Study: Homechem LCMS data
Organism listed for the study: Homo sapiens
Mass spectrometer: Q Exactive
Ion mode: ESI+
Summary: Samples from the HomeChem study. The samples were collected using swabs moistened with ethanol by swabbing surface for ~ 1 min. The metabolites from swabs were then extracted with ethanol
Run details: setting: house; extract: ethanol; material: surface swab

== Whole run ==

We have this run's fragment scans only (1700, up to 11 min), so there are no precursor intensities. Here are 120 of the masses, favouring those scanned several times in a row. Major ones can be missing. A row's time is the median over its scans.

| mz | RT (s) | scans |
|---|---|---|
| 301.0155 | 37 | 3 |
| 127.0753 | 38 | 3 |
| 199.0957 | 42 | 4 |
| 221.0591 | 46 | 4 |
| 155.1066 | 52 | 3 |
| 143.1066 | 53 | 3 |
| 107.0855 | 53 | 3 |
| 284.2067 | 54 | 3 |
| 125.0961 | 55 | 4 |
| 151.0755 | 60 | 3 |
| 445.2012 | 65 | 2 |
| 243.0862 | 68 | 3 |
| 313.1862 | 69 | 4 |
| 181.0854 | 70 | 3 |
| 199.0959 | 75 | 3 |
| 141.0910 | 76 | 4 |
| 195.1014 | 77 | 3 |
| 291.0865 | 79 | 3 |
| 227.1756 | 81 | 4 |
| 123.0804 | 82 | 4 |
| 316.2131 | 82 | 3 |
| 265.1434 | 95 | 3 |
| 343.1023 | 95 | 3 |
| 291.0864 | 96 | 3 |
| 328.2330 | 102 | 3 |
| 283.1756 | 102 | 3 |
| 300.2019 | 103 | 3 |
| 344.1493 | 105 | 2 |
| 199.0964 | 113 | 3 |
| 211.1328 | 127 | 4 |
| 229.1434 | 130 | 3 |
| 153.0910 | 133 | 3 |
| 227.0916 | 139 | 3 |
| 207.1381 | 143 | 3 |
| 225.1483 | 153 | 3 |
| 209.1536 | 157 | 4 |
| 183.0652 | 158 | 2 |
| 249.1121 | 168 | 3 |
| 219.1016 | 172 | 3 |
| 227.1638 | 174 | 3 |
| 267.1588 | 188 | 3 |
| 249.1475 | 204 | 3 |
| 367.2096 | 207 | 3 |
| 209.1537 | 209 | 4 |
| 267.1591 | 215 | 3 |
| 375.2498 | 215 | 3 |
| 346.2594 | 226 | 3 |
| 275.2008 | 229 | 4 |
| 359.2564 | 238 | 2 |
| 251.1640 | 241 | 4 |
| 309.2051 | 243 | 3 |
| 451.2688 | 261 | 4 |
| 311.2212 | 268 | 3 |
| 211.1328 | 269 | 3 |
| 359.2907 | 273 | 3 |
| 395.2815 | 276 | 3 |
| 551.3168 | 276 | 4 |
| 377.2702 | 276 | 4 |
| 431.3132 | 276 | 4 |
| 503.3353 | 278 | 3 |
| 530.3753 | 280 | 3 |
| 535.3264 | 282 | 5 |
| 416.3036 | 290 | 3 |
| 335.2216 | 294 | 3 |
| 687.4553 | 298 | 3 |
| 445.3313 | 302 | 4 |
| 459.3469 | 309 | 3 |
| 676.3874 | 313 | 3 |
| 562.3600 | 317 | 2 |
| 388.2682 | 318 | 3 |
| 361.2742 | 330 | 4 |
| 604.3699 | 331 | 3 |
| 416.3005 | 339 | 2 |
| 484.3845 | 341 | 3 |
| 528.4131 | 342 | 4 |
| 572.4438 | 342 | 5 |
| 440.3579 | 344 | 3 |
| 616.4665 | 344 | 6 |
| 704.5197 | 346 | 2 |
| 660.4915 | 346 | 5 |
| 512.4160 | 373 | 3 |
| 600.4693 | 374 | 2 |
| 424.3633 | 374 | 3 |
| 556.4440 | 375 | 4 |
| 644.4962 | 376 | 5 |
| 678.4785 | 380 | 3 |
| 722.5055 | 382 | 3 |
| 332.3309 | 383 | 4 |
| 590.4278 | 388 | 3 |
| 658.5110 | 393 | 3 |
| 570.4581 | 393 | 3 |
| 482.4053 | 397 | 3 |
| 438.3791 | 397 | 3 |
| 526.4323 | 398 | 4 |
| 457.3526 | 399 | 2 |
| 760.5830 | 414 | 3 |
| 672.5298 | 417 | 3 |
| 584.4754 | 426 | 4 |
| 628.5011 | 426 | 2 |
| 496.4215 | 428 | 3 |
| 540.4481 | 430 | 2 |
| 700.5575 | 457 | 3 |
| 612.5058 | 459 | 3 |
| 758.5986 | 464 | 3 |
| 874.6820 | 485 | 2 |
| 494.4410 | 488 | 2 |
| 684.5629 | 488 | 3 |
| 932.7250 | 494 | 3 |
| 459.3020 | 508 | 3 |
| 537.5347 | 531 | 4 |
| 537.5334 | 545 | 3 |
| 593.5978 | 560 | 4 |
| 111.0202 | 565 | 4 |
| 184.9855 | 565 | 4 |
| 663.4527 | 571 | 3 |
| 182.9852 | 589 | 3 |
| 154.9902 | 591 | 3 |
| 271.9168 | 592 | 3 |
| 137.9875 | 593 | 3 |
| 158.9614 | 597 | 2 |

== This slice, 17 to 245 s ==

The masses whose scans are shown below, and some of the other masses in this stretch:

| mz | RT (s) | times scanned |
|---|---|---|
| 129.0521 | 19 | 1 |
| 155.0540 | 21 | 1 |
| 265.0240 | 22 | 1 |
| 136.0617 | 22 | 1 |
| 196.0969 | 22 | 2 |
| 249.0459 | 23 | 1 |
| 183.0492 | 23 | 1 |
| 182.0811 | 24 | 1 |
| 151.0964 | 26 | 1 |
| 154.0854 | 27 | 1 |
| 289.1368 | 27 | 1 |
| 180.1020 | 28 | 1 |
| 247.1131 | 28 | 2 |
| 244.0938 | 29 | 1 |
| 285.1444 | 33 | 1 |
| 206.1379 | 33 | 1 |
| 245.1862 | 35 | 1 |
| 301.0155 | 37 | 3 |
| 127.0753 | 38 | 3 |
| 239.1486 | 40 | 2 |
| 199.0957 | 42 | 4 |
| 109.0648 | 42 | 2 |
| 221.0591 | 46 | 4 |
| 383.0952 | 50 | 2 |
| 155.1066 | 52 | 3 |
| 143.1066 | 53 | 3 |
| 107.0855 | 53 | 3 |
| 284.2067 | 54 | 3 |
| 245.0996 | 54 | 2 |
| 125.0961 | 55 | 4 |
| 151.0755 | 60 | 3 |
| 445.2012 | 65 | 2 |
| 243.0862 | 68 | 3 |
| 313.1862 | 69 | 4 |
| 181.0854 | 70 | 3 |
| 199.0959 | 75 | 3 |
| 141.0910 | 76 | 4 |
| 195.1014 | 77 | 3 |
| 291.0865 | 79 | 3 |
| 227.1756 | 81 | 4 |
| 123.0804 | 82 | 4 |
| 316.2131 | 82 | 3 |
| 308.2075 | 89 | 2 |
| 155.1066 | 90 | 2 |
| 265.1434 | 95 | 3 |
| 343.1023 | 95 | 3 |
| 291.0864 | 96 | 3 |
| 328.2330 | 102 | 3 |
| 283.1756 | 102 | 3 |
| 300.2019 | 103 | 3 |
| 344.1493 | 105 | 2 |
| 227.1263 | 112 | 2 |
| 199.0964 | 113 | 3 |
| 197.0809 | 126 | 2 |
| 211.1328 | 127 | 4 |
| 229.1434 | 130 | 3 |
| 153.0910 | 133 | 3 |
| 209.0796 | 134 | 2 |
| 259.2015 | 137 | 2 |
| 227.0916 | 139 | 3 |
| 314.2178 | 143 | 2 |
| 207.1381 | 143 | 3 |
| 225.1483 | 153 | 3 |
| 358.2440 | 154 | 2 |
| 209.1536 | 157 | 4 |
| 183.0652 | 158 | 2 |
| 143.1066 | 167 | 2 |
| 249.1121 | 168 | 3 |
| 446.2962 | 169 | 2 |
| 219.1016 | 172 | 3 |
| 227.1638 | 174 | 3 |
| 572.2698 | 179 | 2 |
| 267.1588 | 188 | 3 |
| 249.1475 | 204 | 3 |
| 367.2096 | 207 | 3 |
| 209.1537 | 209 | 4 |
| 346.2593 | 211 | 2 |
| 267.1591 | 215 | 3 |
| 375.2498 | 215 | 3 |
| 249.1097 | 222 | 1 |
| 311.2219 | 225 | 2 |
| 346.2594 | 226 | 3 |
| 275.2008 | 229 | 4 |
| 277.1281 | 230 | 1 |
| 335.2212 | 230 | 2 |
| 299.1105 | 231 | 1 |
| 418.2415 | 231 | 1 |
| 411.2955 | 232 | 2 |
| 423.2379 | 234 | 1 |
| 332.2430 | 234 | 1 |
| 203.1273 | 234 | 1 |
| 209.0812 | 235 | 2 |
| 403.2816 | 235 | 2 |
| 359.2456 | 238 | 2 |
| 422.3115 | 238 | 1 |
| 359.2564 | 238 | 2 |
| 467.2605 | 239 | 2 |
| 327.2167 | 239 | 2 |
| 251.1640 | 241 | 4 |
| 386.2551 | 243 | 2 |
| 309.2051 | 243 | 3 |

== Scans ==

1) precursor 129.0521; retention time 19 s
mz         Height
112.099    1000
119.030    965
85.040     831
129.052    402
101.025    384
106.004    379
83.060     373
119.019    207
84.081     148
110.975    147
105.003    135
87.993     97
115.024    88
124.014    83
Small ions: 85.040 C3H5N2O+, 83.060 C4H7N2+.

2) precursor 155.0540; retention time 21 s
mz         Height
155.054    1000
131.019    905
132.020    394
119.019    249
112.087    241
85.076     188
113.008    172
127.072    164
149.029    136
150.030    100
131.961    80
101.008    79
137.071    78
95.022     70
Best ion formula, uncertain: C3H8N4NaO2+.

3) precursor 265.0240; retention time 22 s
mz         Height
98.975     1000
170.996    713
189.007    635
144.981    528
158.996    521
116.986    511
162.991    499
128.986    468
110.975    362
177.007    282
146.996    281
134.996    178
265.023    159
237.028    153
Likely calcium adduct ion: CaC7H13O8+.

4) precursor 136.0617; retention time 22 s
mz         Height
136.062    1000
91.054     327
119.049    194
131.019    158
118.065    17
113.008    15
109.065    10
Ion formula C5H6N5+; adduct and structure open.

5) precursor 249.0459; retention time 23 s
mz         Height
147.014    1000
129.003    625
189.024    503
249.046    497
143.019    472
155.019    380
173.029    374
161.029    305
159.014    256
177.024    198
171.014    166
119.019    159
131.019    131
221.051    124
Precursor loses CO to 221.051, C2H4O2 to 189.024.

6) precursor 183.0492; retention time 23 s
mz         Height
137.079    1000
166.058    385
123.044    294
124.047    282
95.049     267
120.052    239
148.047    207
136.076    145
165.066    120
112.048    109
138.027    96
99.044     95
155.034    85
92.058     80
Small ions: 123.044 C7H7O2+, 99.044 C5H7O2+, 95.049 C6H7O+.

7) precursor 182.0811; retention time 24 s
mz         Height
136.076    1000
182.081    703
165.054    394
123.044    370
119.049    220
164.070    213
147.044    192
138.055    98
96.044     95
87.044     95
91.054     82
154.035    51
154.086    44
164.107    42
Likely Tyrosine, NC(Cc1ccc(O)cc1)C(=O)O (C9H11NO3, [M+H]+).
Fragment ions:
  m/z 87.044 C4H7O2+
  m/z 91.054 C7H7+ benzyl/tropylium
  m/z 96.044 C5H6NO+
  m/z 119.049 C8H7O+
  m/z 123.044 C7H7O2+
  m/z 136.076 C8H10NO+ tyrosine immonium
  m/z 138.055 C7H8NO2+
  m/z 147.044 C9H7O2+
  m/z 154.086 C8H12NO2+
  m/z 164.070 C9H10NO2+
  m/z 165.054 C9H9O3+
  m/z 182.081 C9H12NO3+ (precursor)
Possible structures for C9H11NO3 [M+H]+ (probability):
  Tyrosine, NC(Cc1ccc(O)cc1)C(=O)O, p=90%
  other, p=10%

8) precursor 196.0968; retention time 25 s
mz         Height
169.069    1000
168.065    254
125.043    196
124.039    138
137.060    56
Best ion formula, uncertain: C10H14NO3+. Much of the strong signal is not assigned to this ion.

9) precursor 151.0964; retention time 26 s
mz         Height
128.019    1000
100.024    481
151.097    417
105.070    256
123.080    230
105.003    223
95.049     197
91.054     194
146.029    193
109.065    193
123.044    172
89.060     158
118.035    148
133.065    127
Best ion formula, uncertain: C6H15O4+. Much of the strong signal is not assigned to this ion.

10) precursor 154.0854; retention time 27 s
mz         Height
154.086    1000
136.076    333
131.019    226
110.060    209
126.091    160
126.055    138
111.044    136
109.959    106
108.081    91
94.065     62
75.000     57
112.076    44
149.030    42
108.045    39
Best ion formula, uncertain: C8H12NO2+.
Fragment ions:
  m/z 94.065 C6H8N+
  m/z 108.045 C6H6NO+
  m/z 108.081 C7H10N+
  m/z 110.060 C6H8NO+
  m/z 111.044 C6H7O2+
  m/z 112.076 C6H10NO+
  m/z 126.055 C6H8NO2+
  m/z 126.091 C7H12NO+
  m/z 136.076 C8H10NO+
  m/z 154.086 C8H12NO2+ (precursor)

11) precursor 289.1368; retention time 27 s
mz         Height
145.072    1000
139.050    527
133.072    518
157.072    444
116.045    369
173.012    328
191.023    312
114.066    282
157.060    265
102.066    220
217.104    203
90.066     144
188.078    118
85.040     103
Best ion formula, uncertain: C8H17N8O4+.
Fragment ions:
  m/z 85.040 C3H5N2O+
  m/z 102.066 C3H8N3O+
  m/z 114.066 C4H8N3O+
  m/z 116.045 C3H6N3O2+
  m/z 145.072 C4H9N4O2+
  m/z 157.072 C5H9N4O2+
  m/z 188.078 C5H10N5O3+
  m/z 217.104 C6H13N6O3+

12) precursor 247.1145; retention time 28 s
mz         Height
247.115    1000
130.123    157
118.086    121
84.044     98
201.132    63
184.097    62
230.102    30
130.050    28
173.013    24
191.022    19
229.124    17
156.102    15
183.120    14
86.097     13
Best ion formula, uncertain: C9H20NaO6+. Another ion of the same compound would help confirm this.

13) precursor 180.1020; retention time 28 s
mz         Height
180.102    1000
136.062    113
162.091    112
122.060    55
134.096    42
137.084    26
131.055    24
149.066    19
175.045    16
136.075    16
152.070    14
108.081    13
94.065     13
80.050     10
Likely formula C10H13NO2 ([M+H]+, ion C10H14NO2+).
Fragment ions:
  m/z 80.050 C5H6N+
  m/z 94.065 C6H8N+
  m/z 108.081 C7H10N+
  m/z 122.060 C7H8NO+
  m/z 134.096 C9H12N+
  m/z 136.075 C8H10NO+
  m/z 137.084 C8H11NO+•
  m/z 152.070 C8H10NO2+
  m/z 162.091 C10H12NO+
  m/z 180.102 C10H14NO2+ (precursor)
Possible structures for C10H13NO2 [M+H]+ (probability):
  Maltoxazine, O=C1CCC2=C1N1CCCC1OC2, p=6%
  CC(O)=C1CC(=O)C2=C1CCCN2, p=4%
  other, p=90%

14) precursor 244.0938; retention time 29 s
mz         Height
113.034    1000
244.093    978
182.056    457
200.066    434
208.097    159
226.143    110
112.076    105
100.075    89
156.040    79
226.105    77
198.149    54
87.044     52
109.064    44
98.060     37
Best ion formula, uncertain: C9H14N3O5+. This scan alone may not settle the call.
Fragment ions:
  m/z 87.044 C4H7O2+
  m/z 100.075 C5H10NO+
  m/z 109.064 C7H9O+
  m/z 112.076 C6H10NO+
  m/z 113.034 C4H5N2O2+
  m/z 156.040 C5H6N3O3+
  m/z 182.056 C7H8N3O3+
  m/z 200.066 C7H10N3O4+
  m/z 244.093 C9H14N3O5+ (precursor)

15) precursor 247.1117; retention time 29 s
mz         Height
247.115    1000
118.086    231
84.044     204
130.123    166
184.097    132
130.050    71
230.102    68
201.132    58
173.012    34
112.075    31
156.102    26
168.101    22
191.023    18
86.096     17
Formula candidates: C10H19N2O3S+, score 0.24. Small ions: 156.102 C8H14NO2+, 130.123 C7H16NO+, 130.050 C5H8NO3+, 118.086 C5H12NO2+, 112.075 C6H10NO+, 86.096 C5H12N+, 84.044 C4H6NO+. Commonly read as 84.044 (glutamate or glutamine fragment), though other structures fit.

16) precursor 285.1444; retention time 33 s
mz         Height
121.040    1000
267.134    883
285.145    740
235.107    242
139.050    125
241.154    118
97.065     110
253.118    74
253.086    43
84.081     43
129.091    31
Ion formula C13H21N2O5+; adduct and structure open.
Fragment ions:
  m/z 84.081 C5H10N+
  m/z 97.065 C6H9O+
  m/z 121.040 C6H5N2O+
  m/z 139.050 C6H7N2O2+
  m/z 235.107 C12H15N2O3+
  m/z 241.154 C12H21N2O3+
  m/z 253.118 C12H17N2O4+
  m/z 267.134 C13H19N2O4+
  m/z 285.145 C13H21N2O5+ (precursor)

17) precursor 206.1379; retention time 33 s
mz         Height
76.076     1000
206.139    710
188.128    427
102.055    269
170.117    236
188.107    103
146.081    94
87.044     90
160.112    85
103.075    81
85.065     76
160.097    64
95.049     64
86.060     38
Formula C9H19NO4, ion [M+H]+. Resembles Dexpanthenol (CC(C)(CO)C(O)C(=O)NCCCO) but not peak for peak; possibly an isomer.
Fragment ions:
  m/z 76.076 C3H10NO+
  m/z 85.065 C5H9O+
  m/z 86.060 C4H8NO+
  m/z 95.049 C6H7O+
  m/z 102.055 C4H8NO2+
  m/z 103.075 C5H11O2+
  m/z 170.117 C9H16NO2+
  m/z 188.128 C9H18NO3+
  m/z 206.139 C9H20NO4+ (precursor)

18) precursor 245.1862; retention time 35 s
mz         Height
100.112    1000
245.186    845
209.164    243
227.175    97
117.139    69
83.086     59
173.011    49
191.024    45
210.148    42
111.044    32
Likely formula C12H24N2O3 ([M+H]+, ion C12H25N2O3+).
Fragment ions:
  m/z 83.086 C6H11+
  m/z 100.112 C6H14N+
  m/z 117.139 C6H17N2+
  m/z 209.164 C12H21N2O+
  m/z 210.148 C12H20NO2+
  m/z 227.175 C12H23N2O2+
  m/z 245.186 C12H25N2O3+ (precursor)
Possible structures for C12H24N2O3 [M+H]+ (probability):
  6-(6-aminohexylamino)-6-oxohexanoic acid, NCCCCCCNC(=O)CCCCC(=O)O (in silico), p=22%
  other, p=78%

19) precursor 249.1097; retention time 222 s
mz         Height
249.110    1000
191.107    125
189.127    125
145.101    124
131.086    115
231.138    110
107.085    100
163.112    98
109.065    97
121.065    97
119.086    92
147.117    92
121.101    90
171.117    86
Likely formula C12H18O4 ([M+Na]+, ion C12H18NaO4+). Another ion of the same compound would help confirm this.
Fragment ions:
  m/z 107.085 C8H11+
  m/z 109.065 C7H9O+
  m/z 119.086 C9H11+
  m/z 121.065 C8H9O+
  m/z 121.101 C9H13+
  m/z 131.086 C10H11+
  m/z 145.101 C11H13+
  m/z 147.117 C11H15+
  m/z 163.112 C11H15O+
  m/z 191.107 C12H15O2+
  m/z 249.110 C12H18NaO4+ (precursor)

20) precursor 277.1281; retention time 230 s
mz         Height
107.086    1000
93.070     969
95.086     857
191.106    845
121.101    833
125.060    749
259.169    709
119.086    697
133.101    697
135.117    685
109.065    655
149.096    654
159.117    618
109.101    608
Likely Triethyl citrate, CCOC(=O)CC(O)(CC(=O)OCC)C(=O)OCC (C12H20O7, [M+H]+). This scan alone may not settle the call.
Fragment ions:
  m/z 93.070 C7H9+
  m/z 95.086 C7H11+
  m/z 107.086 C8H11+
  m/z 109.065 C7H9O+
  m/z 109.101 C8H13+
  m/z 119.086 C9H11+
  m/z 121.101 C9H13+
  m/z 125.060 C7H9O2+
  m/z 133.101 C10H13+
  m/z 135.117 C10H15+
  m/z 149.096 C10H13O+
Possible structures for C12H20O7 [M+H]+ (probability):
  Triethyl citrate, CCOC(=O)CC(O)(CC(=O)OCC)C(=O)OCC, p=73%
  diethyl 3-hydroxy-3-(2-methoxyacetyl)pentanedioate, CCOC(=O)CC(O)(CC(=O)OCC)C(=O)COC, p=3%
  other, p=24%

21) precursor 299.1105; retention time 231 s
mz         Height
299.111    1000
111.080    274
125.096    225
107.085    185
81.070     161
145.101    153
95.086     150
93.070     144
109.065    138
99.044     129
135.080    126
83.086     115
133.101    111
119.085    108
Appears at about the same time as scan 20, and together they fit one molecule, C12H20O7, as [M+H]+ there and [M+Na]+ here. Tentatively Triethyl citrate, CCOC(=O)CC(O)(CC(=O)OCC)C(=O)OCC (C12H20O7, [M+Na]+).
Fragment ions:
  m/z 81.070 C6H9+
  m/z 83.086 C6H11+
  m/z 93.070 C7H9+
  m/z 95.086 C7H11+
  m/z 99.044 C5H7O2+
  m/z 107.085 C8H11+
  m/z 109.065 C7H9O+
  m/z 111.080 C7H11O+
  m/z 119.085 C9H11+
  m/z 125.096 C8H13O+
  m/z 133.101 C10H13+
  m/z 135.080 C9H11O+
  m/z 145.101 C11H13+
  m/z 299.111 C12H20NaO7+ (precursor)
Possible structures for C12H20O7 [M+Na]+ (probability):
  Triethyl citrate, CCOC(=O)CC(O)(CC(=O)OCC)C(=O)OCC, p=50%
  CCOC(=O)C(O)C1CCC(C(O)C(=O)OCC)O1, p=4%
  other, p=46%

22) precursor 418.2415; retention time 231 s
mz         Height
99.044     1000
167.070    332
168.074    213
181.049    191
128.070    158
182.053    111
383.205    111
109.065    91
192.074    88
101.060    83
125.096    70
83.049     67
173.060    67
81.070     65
Precursor loses H2O + NH3 to 383.205. Small ions: 128.070 C6H10NO2+, 125.096 C8H13O+, 109.065 C7H9O+, 101.060 C5H9O2+, 99.044 C5H7O2+, 83.049 C5H7O+, 81.070 C6H9+.

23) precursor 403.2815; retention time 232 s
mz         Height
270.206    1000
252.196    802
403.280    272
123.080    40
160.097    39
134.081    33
Formula candidates: C20H39N2O6+, score 0.11.

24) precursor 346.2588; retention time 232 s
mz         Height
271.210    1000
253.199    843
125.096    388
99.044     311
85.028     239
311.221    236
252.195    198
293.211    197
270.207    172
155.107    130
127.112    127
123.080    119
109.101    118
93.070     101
Best ion formula, uncertain: C18H36NO5+. This scan alone may not settle the call.
Fragment ions:
  m/z 85.028 C4H5O2+
  m/z 93.070 C7H9+
  m/z 99.044 C5H7O2+
  m/z 109.101 C8H13+
  m/z 123.080 C8H11O+
  m/z 125.096 C8H13O+
  m/z 127.112 C8H15O+
  m/z 155.107 C9H15O2+
  m/z 252.195 C15H26NO2+
  m/z 270.207 C15H28NO3+
  m/z 293.211 C18H29O3+
  m/z 311.221 C18H31O4+

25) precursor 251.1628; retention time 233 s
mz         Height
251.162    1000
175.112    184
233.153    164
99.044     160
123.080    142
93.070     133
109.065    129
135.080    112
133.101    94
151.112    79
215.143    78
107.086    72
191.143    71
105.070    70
Precursor loses H2O to 233.153. Small ions: 151.112 C10H15O+, 135.080 C9H11O+, 133.101 C10H13+, 123.080 C8H11O+, 109.065 C7H9O+, 107.086 C8H11+, 105.070 C8H9+, 99.044 C5H7O2+, 93.070 C7H9+.

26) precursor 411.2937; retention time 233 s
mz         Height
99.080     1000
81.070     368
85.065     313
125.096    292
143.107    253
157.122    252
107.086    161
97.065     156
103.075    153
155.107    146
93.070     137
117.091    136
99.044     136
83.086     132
Best ion formula, uncertain: C20H43O8+. This scan alone may not settle the call.
Fragment ions:
  m/z 81.070 C6H9+
  m/z 83.086 C6H11+
  m/z 85.065 C5H9O+
  m/z 93.070 C7H9+
  m/z 97.065 C6H9O+
  m/z 99.044 C5H7O2+
  m/z 99.080 C6H11O+
  m/z 103.075 C5H11O2+
  m/z 107.086 C8H11+
  m/z 117.091 C6H13O2+
  m/z 125.096 C8H13O+
  m/z 143.107 C8H15O2+
  m/z 155.107 C9H15O2+
  m/z 157.122 C9H17O2+

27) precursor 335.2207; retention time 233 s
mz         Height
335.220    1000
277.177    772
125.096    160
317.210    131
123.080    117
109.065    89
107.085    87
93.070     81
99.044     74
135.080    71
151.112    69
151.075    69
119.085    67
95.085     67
Best ion formula, uncertain: C20H31O4+. This scan alone may not settle the call.

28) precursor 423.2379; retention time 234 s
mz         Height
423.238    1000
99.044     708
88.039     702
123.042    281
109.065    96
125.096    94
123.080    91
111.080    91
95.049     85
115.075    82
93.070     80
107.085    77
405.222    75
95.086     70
Small ions: 125.096 C8H13O+, 123.080 C8H11O+, 115.075 C6H11O2+, 111.080 C7H11O+, 109.065 C7H9O+, 107.085 C8H11+, 99.044 C5H7O2+, 95.086 C7H11+, 95.049 C6H7O+, 93.070 C7H9+, 88.039 C3H6NO2+.

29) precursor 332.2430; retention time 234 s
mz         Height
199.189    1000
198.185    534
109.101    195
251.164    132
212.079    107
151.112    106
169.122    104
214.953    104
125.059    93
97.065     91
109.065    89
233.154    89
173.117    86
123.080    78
Best ion formula, uncertain: C17H34NO5+. This scan alone may not settle the call.

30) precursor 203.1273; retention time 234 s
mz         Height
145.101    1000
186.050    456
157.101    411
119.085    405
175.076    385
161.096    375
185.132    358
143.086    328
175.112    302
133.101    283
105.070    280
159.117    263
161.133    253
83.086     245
Best ion formula, uncertain: C10H19O4+. This scan alone may not settle the call.

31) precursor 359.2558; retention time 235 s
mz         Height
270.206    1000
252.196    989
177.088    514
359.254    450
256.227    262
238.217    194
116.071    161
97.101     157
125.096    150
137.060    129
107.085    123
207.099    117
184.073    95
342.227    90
Best ion formula, uncertain: C18H35N2O5+.
Fragment ions:
  m/z 97.101 C7H13+
  m/z 107.085 C8H11+
  m/z 116.071 C5H10NO2+
  m/z 125.096 C8H13O+
  m/z 137.060 C8H9O2+
  m/z 238.217 C15H28NO+
  m/z 252.196 C15H26NO2+
  m/z 256.227 C15H30NO2+
  m/z 270.206 C15H28NO3+
  m/z 342.227 C18H32NO5+
  m/z 359.254 C18H35N2O5+ (precursor)

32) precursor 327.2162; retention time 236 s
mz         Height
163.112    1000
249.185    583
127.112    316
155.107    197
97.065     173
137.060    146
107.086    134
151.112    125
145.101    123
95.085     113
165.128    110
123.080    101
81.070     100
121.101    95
Likely formula C18H30O5 ([M+H]+, ion C18H31O5+).
Fragment ions:
  m/z 81.070 C6H9+
  m/z 95.085 C7H11+
  m/z 97.065 C6H9O+
  m/z 107.086 C8H11+
  m/z 121.101 C9H13+
  m/z 123.080 C8H11O+
  m/z 127.112 C8H15O+
  m/z 137.060 C8H9O2+
  m/z 145.101 C11H13+
  m/z 151.112 C10H15O+
  m/z 155.107 C9H15O2+
  m/z 163.112 C11H15O+
  m/z 165.128 C11H17O+
  m/z 249.185 C16H25O2+

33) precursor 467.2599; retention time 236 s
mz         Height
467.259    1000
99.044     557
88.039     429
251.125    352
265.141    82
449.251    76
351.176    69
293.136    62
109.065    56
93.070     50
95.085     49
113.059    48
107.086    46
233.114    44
Best ion formula, uncertain: C23H40NaO8+. This scan alone may not settle the call.
Fragment ions:
  m/z 93.070 C7H9+
  m/z 95.085 C7H11+
  m/z 99.044 C5H7O2+
  m/z 107.086 C8H11+
  m/z 109.065 C7H9O+
  m/z 113.059 C6H9O2+
  m/z 233.114 C12H18NaO3+
  m/z 251.125 C12H20NaO4+
  m/z 265.141 C13H22NaO4+
  m/z 293.136 C14H22NaO5+
  m/z 449.251 C23H38NaO7+
  m/z 467.259 C23H40NaO8+ (precursor)

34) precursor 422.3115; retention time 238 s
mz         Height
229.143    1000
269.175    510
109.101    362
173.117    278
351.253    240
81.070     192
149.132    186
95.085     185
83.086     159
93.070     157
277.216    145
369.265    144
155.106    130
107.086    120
Likely the lipid MG 18:1;O3 (C21H40O7, [M+NH4]+).
Fragment ions:
  m/z 81.070 C6H9+
  m/z 83.086 C6H11+
  m/z 93.070 C7H9+
  m/z 95.085 C7H11+
  m/z 107.086 C8H11+
  m/z 109.101 C8H13+
  m/z 149.132 C11H17+
  m/z 155.106 C9H15O2+
  m/z 173.117 C9H17O3+
  m/z 229.143 C12H21O4+
  m/z 277.216 C18H29O2+
  m/z 351.253 C21H35O4+
  m/z 369.265 C21H37O5+

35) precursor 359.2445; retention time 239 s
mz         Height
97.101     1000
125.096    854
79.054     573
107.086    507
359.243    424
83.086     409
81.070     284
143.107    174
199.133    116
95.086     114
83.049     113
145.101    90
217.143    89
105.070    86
Formula candidates: C20H31N4O2+, score 0.34. Small ions: 145.101 C11H13+, 143.107 C8H15O2+, 125.096 C8H13O+, 107.086 C8H11+, 105.070 C8H9+, 97.101 C7H13+, 95.086 C7H11+, 83.086 C6H11+, 83.049 C5H7O+, 81.070 C6H9+, 79.054 C6H7+.

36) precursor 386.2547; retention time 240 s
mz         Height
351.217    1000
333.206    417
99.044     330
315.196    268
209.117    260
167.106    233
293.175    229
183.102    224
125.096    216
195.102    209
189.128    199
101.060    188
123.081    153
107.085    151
Best ion formula, uncertain: C20H36NO6+.
Fragment ions:
  m/z 99.044 C5H7O2+
  m/z 101.060 C5H9O2+
  m/z 107.085 C8H11+
  m/z 123.081 C8H11O+
  m/z 125.096 C8H13O+
  m/z 167.106 C10H15O2+
  m/z 183.102 C10H15O3+
  m/z 189.128 C13H17O+
  m/z 195.102 C11H15O3+
  m/z 209.117 C12H17O3+
  m/z 293.175 C17H25O4+
  m/z 315.196 C20H27O3+
  m/z 333.206 C20H29O4+
  m/z 351.217 C20H31O5+

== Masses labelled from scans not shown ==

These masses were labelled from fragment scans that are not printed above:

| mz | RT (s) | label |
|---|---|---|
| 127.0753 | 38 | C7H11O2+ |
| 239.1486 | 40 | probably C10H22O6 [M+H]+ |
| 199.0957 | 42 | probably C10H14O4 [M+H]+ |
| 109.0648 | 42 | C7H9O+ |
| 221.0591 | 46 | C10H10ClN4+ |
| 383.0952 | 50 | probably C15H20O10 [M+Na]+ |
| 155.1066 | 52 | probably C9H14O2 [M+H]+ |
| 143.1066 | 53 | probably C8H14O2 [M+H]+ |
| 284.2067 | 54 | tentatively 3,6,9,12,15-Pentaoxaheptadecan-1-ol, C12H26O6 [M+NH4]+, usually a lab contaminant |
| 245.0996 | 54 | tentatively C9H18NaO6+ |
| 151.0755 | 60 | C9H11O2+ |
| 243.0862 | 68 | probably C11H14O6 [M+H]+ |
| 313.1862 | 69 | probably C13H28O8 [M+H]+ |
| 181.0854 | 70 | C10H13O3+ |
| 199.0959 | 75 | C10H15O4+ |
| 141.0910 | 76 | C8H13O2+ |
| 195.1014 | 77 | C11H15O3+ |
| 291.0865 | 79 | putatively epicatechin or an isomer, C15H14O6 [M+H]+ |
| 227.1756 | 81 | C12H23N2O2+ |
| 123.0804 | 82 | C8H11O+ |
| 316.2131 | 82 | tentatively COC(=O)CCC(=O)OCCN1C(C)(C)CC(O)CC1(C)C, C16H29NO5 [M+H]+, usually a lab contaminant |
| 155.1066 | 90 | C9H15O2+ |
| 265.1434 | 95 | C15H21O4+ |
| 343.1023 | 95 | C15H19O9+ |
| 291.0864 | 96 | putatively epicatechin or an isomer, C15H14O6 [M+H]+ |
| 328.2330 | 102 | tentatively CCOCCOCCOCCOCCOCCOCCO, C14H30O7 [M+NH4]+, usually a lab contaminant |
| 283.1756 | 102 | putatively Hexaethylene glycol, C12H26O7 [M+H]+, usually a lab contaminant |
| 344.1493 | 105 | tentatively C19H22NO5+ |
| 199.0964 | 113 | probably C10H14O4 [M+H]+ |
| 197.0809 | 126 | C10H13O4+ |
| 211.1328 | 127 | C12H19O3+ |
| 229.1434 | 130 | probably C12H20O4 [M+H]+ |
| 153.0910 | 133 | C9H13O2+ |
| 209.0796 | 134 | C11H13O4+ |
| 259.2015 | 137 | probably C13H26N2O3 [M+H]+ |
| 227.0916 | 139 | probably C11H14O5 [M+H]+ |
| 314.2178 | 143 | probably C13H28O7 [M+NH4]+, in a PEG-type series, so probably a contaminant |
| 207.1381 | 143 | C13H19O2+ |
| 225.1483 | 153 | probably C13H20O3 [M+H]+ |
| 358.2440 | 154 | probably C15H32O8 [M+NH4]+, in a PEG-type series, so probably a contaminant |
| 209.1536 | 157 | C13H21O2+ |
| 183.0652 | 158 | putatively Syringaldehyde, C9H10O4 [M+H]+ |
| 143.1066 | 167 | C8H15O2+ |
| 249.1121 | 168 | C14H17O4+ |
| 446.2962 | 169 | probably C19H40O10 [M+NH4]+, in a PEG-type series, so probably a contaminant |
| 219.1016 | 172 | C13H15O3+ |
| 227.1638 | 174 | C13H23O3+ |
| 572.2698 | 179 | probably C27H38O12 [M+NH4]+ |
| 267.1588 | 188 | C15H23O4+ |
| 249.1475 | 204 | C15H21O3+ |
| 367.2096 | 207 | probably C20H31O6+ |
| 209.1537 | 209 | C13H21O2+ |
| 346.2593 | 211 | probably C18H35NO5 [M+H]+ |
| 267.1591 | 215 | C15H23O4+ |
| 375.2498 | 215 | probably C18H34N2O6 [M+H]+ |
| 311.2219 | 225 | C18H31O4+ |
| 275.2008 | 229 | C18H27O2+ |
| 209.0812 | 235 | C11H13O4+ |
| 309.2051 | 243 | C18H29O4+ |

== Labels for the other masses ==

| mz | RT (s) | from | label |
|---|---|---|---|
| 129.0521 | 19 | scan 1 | not assigned |
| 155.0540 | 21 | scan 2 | tentatively C3H8N4NaO2+ |
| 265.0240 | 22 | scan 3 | probably a calcium adduct ion |
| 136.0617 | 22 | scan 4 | probably C5H6N5+ |
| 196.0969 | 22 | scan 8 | tentatively C10H14NO3+ (the spectrum may be mixed) |
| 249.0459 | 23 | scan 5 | not assigned |
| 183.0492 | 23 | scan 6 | not assigned |
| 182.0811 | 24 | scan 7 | likely Tyrosine, C9H11NO3 [M+H]+ |
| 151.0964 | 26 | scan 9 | tentatively C6H15O4+ (the spectrum may be mixed) |
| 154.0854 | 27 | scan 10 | tentatively C8H12NO2+ |
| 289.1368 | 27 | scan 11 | tentatively C8H17N8O4+ |
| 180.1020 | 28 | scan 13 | probably C10H13NO2 [M+H]+ |
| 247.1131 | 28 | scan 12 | tentatively C9H20NaO6+ |
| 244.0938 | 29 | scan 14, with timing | tentatively C9H14N3O5+, though it may just be [M+K]+ of the molecule that gives 206.1379 (tentatively Dexpanthenol or an isomer) |
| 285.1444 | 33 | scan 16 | C13H21N2O5+ |
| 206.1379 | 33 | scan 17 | tentatively Dexpanthenol or an isomer, C9H19NO4 [M+H]+ |
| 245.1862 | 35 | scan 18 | probably C12H24N2O3 [M+H]+ |
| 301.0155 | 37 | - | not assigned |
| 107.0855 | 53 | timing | probably [M+H-2H2O]+ of the molecule that gives 143.1066 (C8H14O2) |
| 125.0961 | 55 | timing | probably [M+H-H2O]+ of the molecule that gives 143.1066 (C8H14O2) |
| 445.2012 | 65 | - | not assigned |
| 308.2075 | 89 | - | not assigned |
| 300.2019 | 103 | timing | probably [M+NH4]+ of the molecule that gives 283.1756 (putatively Hexaethylene glycol), usually a lab contaminant |
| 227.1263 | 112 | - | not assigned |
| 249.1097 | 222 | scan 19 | probably C12H18O4 [M+Na]+ |
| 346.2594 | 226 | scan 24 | tentatively C18H36NO5+ |
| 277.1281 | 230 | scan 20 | likely Triethyl citrate, C12H20O7 [M+H]+, usually a lab contaminant |
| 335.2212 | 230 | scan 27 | tentatively C20H31O4+ |
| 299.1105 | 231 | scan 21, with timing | probably [M+Na]+ of the molecule that gives 277.1281 (likely Triethyl citrate), usually a lab contaminant |
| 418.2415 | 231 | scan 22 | not assigned |
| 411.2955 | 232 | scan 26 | tentatively C20H43O8+ |
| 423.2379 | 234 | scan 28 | not assigned |
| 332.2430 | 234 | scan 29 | tentatively C17H34NO5+ |
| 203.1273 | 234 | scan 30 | tentatively C10H19O4+ |
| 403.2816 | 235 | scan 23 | not assigned |
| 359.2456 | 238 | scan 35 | not assigned |
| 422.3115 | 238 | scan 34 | likely MG 18:1;O3, C21H40O7 [M+NH4]+ |
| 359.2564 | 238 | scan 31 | tentatively C18H35N2O5+ |
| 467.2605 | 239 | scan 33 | tentatively C23H40NaO8+ |
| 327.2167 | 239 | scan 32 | probably C18H30O5 [M+H]+ |
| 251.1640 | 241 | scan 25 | not assigned |
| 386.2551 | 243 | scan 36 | tentatively C20H36NO6+ |

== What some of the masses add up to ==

- At 53 s, 3 masses probably come from one molecule, C8H14O2: 143.1066 [M+H]+, 125.0961 [M+H-H2O]+ and 107.0855 [M+H-2H2O]+.
- At 102 s, 2 masses probably come from one molecule, putatively Hexaethylene glycol (C12H26O7), usually a lab contaminant: 283.1756 [M+H]+ and 300.2019 [M+NH4]+.
- At 230 s, 2 masses probably come from one molecule, likely Triethyl citrate (C12H20O7), usually a lab contaminant: 277.1281 [M+H]+ and 299.1105 [M+Na]+.